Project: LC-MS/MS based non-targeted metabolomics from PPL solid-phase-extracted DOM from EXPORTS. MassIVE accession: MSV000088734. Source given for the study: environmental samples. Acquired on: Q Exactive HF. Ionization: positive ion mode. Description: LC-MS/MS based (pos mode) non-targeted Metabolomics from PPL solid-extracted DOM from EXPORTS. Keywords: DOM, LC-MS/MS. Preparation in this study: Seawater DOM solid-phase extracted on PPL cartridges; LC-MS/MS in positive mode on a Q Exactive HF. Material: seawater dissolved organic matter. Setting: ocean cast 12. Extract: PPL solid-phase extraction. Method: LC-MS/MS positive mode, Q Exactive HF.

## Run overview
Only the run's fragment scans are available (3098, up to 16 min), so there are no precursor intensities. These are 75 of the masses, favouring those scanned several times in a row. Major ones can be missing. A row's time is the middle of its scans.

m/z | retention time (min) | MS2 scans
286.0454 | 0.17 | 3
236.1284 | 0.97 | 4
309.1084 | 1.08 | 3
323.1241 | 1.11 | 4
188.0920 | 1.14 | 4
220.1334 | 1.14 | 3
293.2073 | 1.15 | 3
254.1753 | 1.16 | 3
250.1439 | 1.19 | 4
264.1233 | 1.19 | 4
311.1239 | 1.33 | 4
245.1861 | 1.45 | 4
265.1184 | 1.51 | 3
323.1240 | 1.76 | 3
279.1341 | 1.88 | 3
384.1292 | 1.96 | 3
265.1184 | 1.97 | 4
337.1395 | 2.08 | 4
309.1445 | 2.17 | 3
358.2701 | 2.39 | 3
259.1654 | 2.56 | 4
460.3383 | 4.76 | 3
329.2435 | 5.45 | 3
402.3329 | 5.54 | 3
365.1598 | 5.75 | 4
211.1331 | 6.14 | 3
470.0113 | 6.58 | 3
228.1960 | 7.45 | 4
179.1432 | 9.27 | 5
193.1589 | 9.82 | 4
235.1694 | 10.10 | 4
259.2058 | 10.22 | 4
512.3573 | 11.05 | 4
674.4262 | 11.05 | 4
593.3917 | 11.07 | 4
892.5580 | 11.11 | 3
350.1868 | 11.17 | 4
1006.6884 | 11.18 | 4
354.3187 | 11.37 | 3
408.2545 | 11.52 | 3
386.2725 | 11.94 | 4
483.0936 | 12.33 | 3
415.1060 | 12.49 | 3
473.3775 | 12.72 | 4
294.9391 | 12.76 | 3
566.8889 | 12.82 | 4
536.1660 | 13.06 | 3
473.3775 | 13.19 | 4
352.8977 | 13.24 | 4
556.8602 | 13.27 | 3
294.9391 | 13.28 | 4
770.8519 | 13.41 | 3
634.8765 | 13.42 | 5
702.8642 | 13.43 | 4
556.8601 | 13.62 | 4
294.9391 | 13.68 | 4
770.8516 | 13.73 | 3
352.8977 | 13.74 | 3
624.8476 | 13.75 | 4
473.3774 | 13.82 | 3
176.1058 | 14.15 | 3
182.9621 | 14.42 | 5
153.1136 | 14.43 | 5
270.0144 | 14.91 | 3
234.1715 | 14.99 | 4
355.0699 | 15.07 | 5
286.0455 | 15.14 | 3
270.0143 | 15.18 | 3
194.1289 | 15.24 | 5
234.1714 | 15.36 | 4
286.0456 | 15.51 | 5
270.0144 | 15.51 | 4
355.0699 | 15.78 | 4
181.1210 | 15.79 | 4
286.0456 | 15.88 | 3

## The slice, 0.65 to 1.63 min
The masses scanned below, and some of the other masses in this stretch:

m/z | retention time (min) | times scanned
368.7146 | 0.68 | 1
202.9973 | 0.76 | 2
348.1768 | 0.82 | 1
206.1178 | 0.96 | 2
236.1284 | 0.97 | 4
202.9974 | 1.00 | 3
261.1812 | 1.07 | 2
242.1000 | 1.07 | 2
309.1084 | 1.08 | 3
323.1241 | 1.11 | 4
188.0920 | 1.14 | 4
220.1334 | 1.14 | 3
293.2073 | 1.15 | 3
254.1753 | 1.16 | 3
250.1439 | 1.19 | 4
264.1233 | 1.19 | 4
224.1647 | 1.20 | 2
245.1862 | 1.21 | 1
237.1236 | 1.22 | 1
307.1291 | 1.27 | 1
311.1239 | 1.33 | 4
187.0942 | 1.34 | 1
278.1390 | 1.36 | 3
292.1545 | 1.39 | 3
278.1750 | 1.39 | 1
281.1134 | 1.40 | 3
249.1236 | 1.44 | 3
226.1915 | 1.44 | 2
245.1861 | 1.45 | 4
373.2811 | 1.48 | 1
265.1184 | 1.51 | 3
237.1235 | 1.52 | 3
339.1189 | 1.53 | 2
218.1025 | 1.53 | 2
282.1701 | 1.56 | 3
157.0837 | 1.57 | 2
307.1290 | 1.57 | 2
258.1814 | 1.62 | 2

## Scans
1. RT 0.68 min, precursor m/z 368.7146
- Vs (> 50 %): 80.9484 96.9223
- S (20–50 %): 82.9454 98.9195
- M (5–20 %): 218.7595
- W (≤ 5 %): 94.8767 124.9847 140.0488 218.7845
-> Reads as inorganic or metal-containing ion. Estimated probability 0.80.

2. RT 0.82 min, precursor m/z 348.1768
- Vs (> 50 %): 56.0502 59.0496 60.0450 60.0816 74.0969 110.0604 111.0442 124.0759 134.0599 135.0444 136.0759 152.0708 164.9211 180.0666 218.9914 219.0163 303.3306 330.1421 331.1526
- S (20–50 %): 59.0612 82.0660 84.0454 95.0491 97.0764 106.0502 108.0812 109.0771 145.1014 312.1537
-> Tentative composition C14H26N3O7+. This scan alone may not settle the call. Estimated probability 0.86.
Annotated peaks:
  56.0502 C3H6N+
  59.0496 C3H7O+
  59.0612 C2H7N2+
  60.0450 C2H6NO+
  60.0816 C3H10N+
  74.0969 C4H12N+
  82.0660 C5H8N+
  84.0454 C4H6NO+
  95.0491 C6H7O+
  97.0764 C5H9N2+
  106.0502 C3H8NO3+
  108.0812 C7H10N+
  109.0771 C6H9N2+
  110.0604 C6H8NO+
  111.0442 C6H7O2+
  124.0759 C7H10NO+
  134.0599 C8H8NO+
  135.0444 C8H7O2+
  136.0759 C8H10NO+
  145.1014 C11H13+
  152.0708 C8H10NO2+ (C6H16N2O5 lost)
  180.0666 C9H10NO3+

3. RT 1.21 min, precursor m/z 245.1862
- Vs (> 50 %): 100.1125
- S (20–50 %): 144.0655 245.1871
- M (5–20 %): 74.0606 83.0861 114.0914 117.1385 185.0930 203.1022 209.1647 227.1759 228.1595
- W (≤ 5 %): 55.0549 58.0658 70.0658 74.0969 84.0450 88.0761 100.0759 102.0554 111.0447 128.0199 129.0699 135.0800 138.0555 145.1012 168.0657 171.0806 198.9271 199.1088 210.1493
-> Likely formula C12H24N2O3 ([M+H]+, ion C12H25N2O3+). Estimated probability 0.93.
Candidates for C12H24N2O3 [M+H]+, with the chance of each:
  6-(6-aminohexylamino)-6-oxohexanoic acid, NCCCCCCNC(=O)CCCCC(=O)O (in silico) (0.19)
  not listed (0.81)
Annotated peaks:
  55.0549 C4H7+ (C8H18N2O3 lost)
  74.0606 C3H8NO+ (C9H17NO2 lost)
  83.0861 C6H11+ (C6H14N2O3 lost)
  100.1125 C6H14N+ (C6H11NO3 lost)
  102.0554 C4H8NO2+ (C8H17NO lost)
  114.0914 C6H12NO+ (C6H13NO2 lost)
  117.1385 C6H17N2+ (C6H8O3 lost)
  144.0655 C6H10NO3+ (C6H15N lost)
  209.1647 C12H21N2O+ (2 H2O lost)
  210.1493 C12H20NO2+ (H2O + NH3 lost)
  227.1759 C12H23N2O2+ (H2O lost)
  228.1595 C12H22NO3+ (NH3 lost)
  245.1871 precursor

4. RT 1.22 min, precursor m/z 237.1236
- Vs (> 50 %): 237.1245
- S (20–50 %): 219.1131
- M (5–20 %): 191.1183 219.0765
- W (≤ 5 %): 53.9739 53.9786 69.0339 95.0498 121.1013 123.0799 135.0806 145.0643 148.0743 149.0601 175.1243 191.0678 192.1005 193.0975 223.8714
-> The ion is C12H17N2O3+. Estimated probability 0.97.
Annotated peaks:
  69.0339 C4H5O+ (C8H12N2O2 lost)
  95.0498 C6H7O+ (C6H10N2O2 lost)
  121.1013 C9H13+ (C3H4N2O3 lost)
  135.0806 C9H11O+ (C3H6N2O2 lost)
  149.0601 C9H9O2+ (C3H8N2O lost)
  175.1243 C11H15N2+ (CH2O3 lost)
  191.1183 C11H15N2O+ (CH2O2 lost)
  193.0975 C10H13N2O2+ (C2H4O lost)
  219.1131 C12H15N2O2+ (H2O lost)
  237.1245 precursor

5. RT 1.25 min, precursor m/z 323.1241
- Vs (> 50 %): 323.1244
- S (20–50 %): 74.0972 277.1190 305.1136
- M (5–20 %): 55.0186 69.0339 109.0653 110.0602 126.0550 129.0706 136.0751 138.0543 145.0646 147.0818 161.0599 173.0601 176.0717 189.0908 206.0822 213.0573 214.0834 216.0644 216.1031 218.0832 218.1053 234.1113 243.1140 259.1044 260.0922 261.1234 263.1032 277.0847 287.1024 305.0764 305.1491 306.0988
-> Tentative composition C15H19N2O6+. Estimated probability 0.55.
Annotated peaks:
  55.0186 C3H3O+
  69.0339 C4H5O+
  74.0972 C4H12N+
  109.0653 C7H9O+
  110.0602 C6H8NO+
  126.0550 C6H8NO2+ (C9H11NO4 lost)
  129.0706 C10H9+ (C5H10N2O6 lost)
  145.0646 C10H9O+ (C5H10N2O5 lost)
  147.0818 C10H11O+ (C5H8N2O5 lost)
  161.0599 C10H9O2+ (C5H10N2O4 lost)
  173.0601 C11H9O2+ (C4H10N2O4 lost)
  176.0717 C10H10NO2+ (C5H9NO4 lost)
  189.0908 C12H13O2+ (C3H6N2O4 lost)
  206.0822 C11H12NO3+ (C4H7NO3 lost)
  216.0644 C9H12O6+•
  216.1031 C13H14NO2+ (C2H5NO4 lost)
  218.1053 C12H14N2O2+•
  243.1140 C14H15N2O2+ (CH4O4 lost)
  260.0922 C14H14NO4+ (CH5NO2 lost)
  261.1234 C14H17N2O3+ (CH2O3 lost)
  263.1032 C13H15N2O4+ (C2H4O2 lost)
  277.1190 C14H17N2O4+ (CH2O2 lost)
  305.1136 C15H17N2O5+ (H2O lost)
  306.0988 C15H16NO6+ (NH3 lost)
  323.1244 precursor

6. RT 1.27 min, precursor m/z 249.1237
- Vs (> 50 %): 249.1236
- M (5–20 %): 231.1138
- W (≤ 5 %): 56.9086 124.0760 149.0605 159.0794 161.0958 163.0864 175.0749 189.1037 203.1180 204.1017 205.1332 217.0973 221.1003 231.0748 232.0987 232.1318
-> The ion is C13H17N2O3+. Estimated probability 0.96.
Annotated peaks:
  124.0760 C7H10NO+ (C6H7NO2 lost)
  149.0605 C9H9O2+ (C4H8N2O lost)
  161.0958 C11H13O+ (C2H4N2O2 lost)
  163.0864 C9H11N2O+ (C4H6O2 lost)
  189.1037 C11H13N2O+ (C2H4O2 lost)
  203.1180 C12H15N2O+ (CH2O2 lost)
  204.1017 C12H14NO2+ (CH3NO lost)
  217.0973 C12H13N2O2+ (CH4O lost)
  231.1138 C13H15N2O2+ (H2O lost)
  249.1236 precursor

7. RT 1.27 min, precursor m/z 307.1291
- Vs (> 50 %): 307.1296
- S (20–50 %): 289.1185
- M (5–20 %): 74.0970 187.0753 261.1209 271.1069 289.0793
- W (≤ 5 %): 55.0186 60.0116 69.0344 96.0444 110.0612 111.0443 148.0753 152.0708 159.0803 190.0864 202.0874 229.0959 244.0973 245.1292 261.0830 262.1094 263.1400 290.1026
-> The ion is C15H19N2O5+. Estimated probability 0.95.
Annotated peaks:
  55.0186 C3H3O+
  69.0344 C4H5O+
  74.0970 C4H12N+
  96.0444 C5H6NO+
  110.0612 C6H8NO+ (C9H11NO4 lost)
  111.0443 C6H7O2+ (C9H12N2O3 lost)
  148.0753 C9H10NO+ (C6H9NO4 lost)
  152.0708 C8H10NO2+ (C7H9NO3 lost)
  159.0803 C11H11O+ (C4H8N2O4 lost)
  187.0753 C12H11O2+ (C3H8N2O3 lost)
  190.0864 C11H12NO2+ (C4H7NO3 lost)
  202.0874 C12H12NO2+ (C3H7NO3 lost)
  229.0959 C10H15NO5+•
  244.0973 C14H14NO3+ (CH5NO2 lost)
  245.1292 C14H17N2O2+ (CH2O3 lost)
  262.1094 C14H16NO4+ (CH3NO lost)
  263.1400 C14H19N2O3+ (CO2 lost)
  289.1185 C15H17N2O4+ (H2O lost)
  290.1026 C15H16NO5+ (NH3 lost)
  307.1296 precursor

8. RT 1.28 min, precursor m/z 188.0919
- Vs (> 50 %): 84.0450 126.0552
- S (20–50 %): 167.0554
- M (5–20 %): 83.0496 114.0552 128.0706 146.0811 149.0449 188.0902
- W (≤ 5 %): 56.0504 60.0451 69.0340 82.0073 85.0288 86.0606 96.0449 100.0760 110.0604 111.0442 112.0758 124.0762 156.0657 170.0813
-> The ion is C8H14NO4+. Estimated probability 1.00.
Annotated peaks:
  83.0496 C5H7O+ (C3H7NO3 lost)
  84.0450 C4H6NO+ (C4H8O3 lost)
  86.0606 C4H8NO+ (C4H6O3 lost)
  111.0442 C6H7O2+ (C2H7NO2 lost)
  114.0552 C5H8NO2+ (C3H6O2 lost)
  126.0552 C6H8NO2+ (C2H6O2 lost)
  128.0706 C6H10NO2+ (C2H4O2 lost)
  146.0811 C6H12NO3+ (C2H2O lost)
  188.0902 precursor

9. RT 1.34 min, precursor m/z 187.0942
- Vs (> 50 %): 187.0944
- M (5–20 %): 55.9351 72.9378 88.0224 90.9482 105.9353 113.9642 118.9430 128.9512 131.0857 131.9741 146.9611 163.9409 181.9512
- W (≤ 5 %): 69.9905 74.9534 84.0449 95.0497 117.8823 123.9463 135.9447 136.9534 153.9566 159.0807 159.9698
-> No annotation.

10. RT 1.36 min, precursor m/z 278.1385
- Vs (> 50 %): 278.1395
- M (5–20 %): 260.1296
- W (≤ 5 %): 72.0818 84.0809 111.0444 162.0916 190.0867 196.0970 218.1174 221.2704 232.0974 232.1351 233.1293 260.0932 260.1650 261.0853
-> The ion is C15H20NO4+. Estimated probability 0.94.
Annotated peaks:
  72.0818 C4H10N+
  84.0809 C5H10N+ (C10H10O4 lost)
  111.0444 C6H7O2+ (C9H13NO2 lost)
  162.0916 C10H12NO+ (C5H8O3 lost)
  190.0867 C11H12NO2+ (C4H8O2 lost)
  196.0970 C10H14NO3+ (C5H6O lost)
  218.1174 C13H16NO2+ (C2H4O2 lost)
  232.0974 C13H14NO3+ (C2H6O lost)
  232.1351 C14H18NO2+ (CH2O2 lost)
  260.1296 C15H18NO3+ (H2O lost)
  278.1395 precursor

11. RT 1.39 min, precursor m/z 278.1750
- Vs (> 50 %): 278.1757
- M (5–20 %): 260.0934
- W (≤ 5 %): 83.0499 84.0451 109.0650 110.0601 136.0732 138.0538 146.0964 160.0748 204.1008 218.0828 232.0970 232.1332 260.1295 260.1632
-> Tentative composition C16H24NO3+.

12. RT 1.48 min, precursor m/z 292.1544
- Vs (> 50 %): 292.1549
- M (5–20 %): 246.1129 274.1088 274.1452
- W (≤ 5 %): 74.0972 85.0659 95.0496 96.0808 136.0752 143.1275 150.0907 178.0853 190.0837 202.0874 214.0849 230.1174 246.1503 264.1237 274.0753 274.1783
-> The ion is C16H22NO4+. Estimated probability 0.98.
Candidates for C16H21NO4 [M+H]+, with the chance of each:
  CCN(CC)c1ccc2c(c1)OC(=O)C(CC(=O)O)C2C (0.17)
  not listed (0.83)
Annotated peaks:
  74.0972 C4H12N+
  85.0659 C5H9O+
  95.0496 C6H7O+ (C10H15NO3 lost)
  96.0808 C6H10N+ (C10H12O4 lost)
  202.0874 C12H12NO2+ (C4H10O2 lost)
  246.1129 C14H16NO3+ (C2H6O lost)
  246.1503 C15H20NO2+ (CH2O2 lost)
  264.1237 C14H18NO4+ (C2H4 lost)
  274.1452 C16H20NO3+ (H2O lost)
  292.1549 precursor

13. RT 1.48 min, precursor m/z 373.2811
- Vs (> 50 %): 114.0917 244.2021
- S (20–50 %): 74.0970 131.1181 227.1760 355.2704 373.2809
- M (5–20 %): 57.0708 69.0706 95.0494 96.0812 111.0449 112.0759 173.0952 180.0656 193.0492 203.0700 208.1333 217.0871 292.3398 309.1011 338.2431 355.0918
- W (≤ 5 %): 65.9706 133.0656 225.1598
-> Likely formula C18H36N4O4 ([M+H]+, ion C18H37N4O4+). Estimated probability 0.86.
Annotated peaks:
  57.0708 C4H9+
  69.0706 C5H9+
  74.0970 C4H12N+
  95.0494 C6H7O+
  96.0812 C6H10N+
  111.0449 C6H7O2+
  112.0759 C6H10NO+
  114.0917 C6H12NO+
  131.1181 C6H15N2O+
  133.0656 C9H9O+
  180.0656 C9H10NO3+
  225.1598 C12H21N2O2+ (C6H16N2O2 lost)
  227.1760 C12H23N2O2+ (C6H14N2O2 lost)
  244.2021 C12H26N3O2+ (C6H11NO2 lost)
  373.2809 precursor

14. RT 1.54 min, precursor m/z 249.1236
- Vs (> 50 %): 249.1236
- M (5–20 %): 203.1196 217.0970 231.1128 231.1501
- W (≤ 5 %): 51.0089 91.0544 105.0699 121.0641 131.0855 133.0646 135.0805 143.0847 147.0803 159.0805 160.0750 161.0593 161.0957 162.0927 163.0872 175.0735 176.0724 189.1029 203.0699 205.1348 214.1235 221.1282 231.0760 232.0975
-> The ion is C13H17N2O3+. Estimated probability 1.00.
Annotated peaks:
  91.0544 C7H7+ (C6H10N2O3 lost)
  105.0699 C8H9+ (C5H8N2O3 lost)
  131.0855 C10H11+ (C3H6N2O3 lost)
  133.0646 C9H9O+ (C4H8N2O2 lost)
  135.0805 C9H11O+ (C4H6N2O2 lost)
  147.0803 C10H11O+ (C3H6N2O2 lost)
  159.0805 C11H11O+ (C2H6N2O2 lost)
  161.0593 C10H9O2+ (C3H8N2O lost)
  161.0957 C11H13O+ (C2H4N2O2 lost)
  162.0927 C10H12NO+ (C3H5NO2 lost)
  163.0872 C9H11N2O+ (C4H6O2 lost)
  189.1029 C11H13N2O+ (C2H4O2 lost)
  203.1196 C12H15N2O+ (CH2O2 lost)
  205.1348 C12H17N2O+ (CO2 lost)
  231.1128 C13H15N2O2+ (H2O lost)
  232.0975 C13H14NO3+ (NH3 lost)
  249.1236 precursor

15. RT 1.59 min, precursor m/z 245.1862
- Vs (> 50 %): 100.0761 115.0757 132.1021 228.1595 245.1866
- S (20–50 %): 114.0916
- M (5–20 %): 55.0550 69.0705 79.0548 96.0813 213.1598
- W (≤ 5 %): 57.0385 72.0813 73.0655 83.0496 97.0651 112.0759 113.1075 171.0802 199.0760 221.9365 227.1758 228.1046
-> Likely formula C12H24N2O3 ([M+H]+, ion C12H25N2O3+). Estimated probability 0.98. Class: Fatty Acyls.
Candidates for C12H24N2O3 [M+H]+, with the chance of each:
  N-(6-aminohexanoyl)-6-aminohexanoic acid, NCCCCCC(=O)NCCCCCC(=O)O (0.43)
  not listed (0.57)
Annotated peaks:
  55.0550 C4H7+ (C8H18N2O3 lost)
  69.0705 C5H9+ (C7H16N2O3 lost)
  79.0548 C6H7+
  96.0813 C6H10N+ (C6H15NO3 lost)
  100.0761 C5H10NO+ (C7H15NO2 lost)
  114.0916 C6H12NO+ (C6H13NO2 lost)
  115.0757 C6H11O2+ (C6H14N2O lost)
  132.1021 C6H14NO2+ (C6H11NO lost)
  213.1598 C11H21N2O2+ (CH4O lost)
  227.1758 C12H23N2O2+ (H2O lost)
  228.1595 C12H22NO3+ (NH3 lost)
  245.1866 precursor

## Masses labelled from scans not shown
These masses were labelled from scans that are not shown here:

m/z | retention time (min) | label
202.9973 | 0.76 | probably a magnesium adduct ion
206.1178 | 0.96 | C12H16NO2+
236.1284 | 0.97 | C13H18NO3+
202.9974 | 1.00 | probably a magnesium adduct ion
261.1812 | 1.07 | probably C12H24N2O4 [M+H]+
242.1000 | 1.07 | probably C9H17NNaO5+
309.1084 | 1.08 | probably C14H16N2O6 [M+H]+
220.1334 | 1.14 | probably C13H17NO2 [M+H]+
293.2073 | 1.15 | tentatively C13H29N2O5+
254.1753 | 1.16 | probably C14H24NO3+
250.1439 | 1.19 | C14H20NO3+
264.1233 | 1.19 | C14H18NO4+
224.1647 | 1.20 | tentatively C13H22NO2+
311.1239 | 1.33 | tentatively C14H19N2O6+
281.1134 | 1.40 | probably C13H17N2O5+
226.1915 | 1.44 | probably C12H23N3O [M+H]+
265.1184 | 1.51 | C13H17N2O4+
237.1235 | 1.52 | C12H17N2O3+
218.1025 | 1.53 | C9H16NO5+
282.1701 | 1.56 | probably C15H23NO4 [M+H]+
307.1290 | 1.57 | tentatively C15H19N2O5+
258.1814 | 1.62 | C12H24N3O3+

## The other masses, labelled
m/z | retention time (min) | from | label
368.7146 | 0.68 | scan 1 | probably an inorganic or metal-containing ion
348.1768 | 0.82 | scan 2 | tentatively C14H26N3O7+
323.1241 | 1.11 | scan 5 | tentatively C15H19N2O6+
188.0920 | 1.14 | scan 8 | C8H14NO4+
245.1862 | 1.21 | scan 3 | probably C12H24N2O3 [M+H]+
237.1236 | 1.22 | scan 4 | C12H17N2O3+
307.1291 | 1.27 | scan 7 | C15H19N2O5+
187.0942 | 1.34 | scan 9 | unknown
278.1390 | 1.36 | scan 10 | C15H20NO4+
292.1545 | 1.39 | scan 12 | C16H22NO4+
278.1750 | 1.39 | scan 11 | tentatively C16H24NO3+
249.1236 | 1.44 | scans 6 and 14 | C13H17N2O3+
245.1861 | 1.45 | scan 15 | probably C12H24N2O3 [M+H]+
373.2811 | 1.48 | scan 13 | probably C18H36N4O4 [M+H]+
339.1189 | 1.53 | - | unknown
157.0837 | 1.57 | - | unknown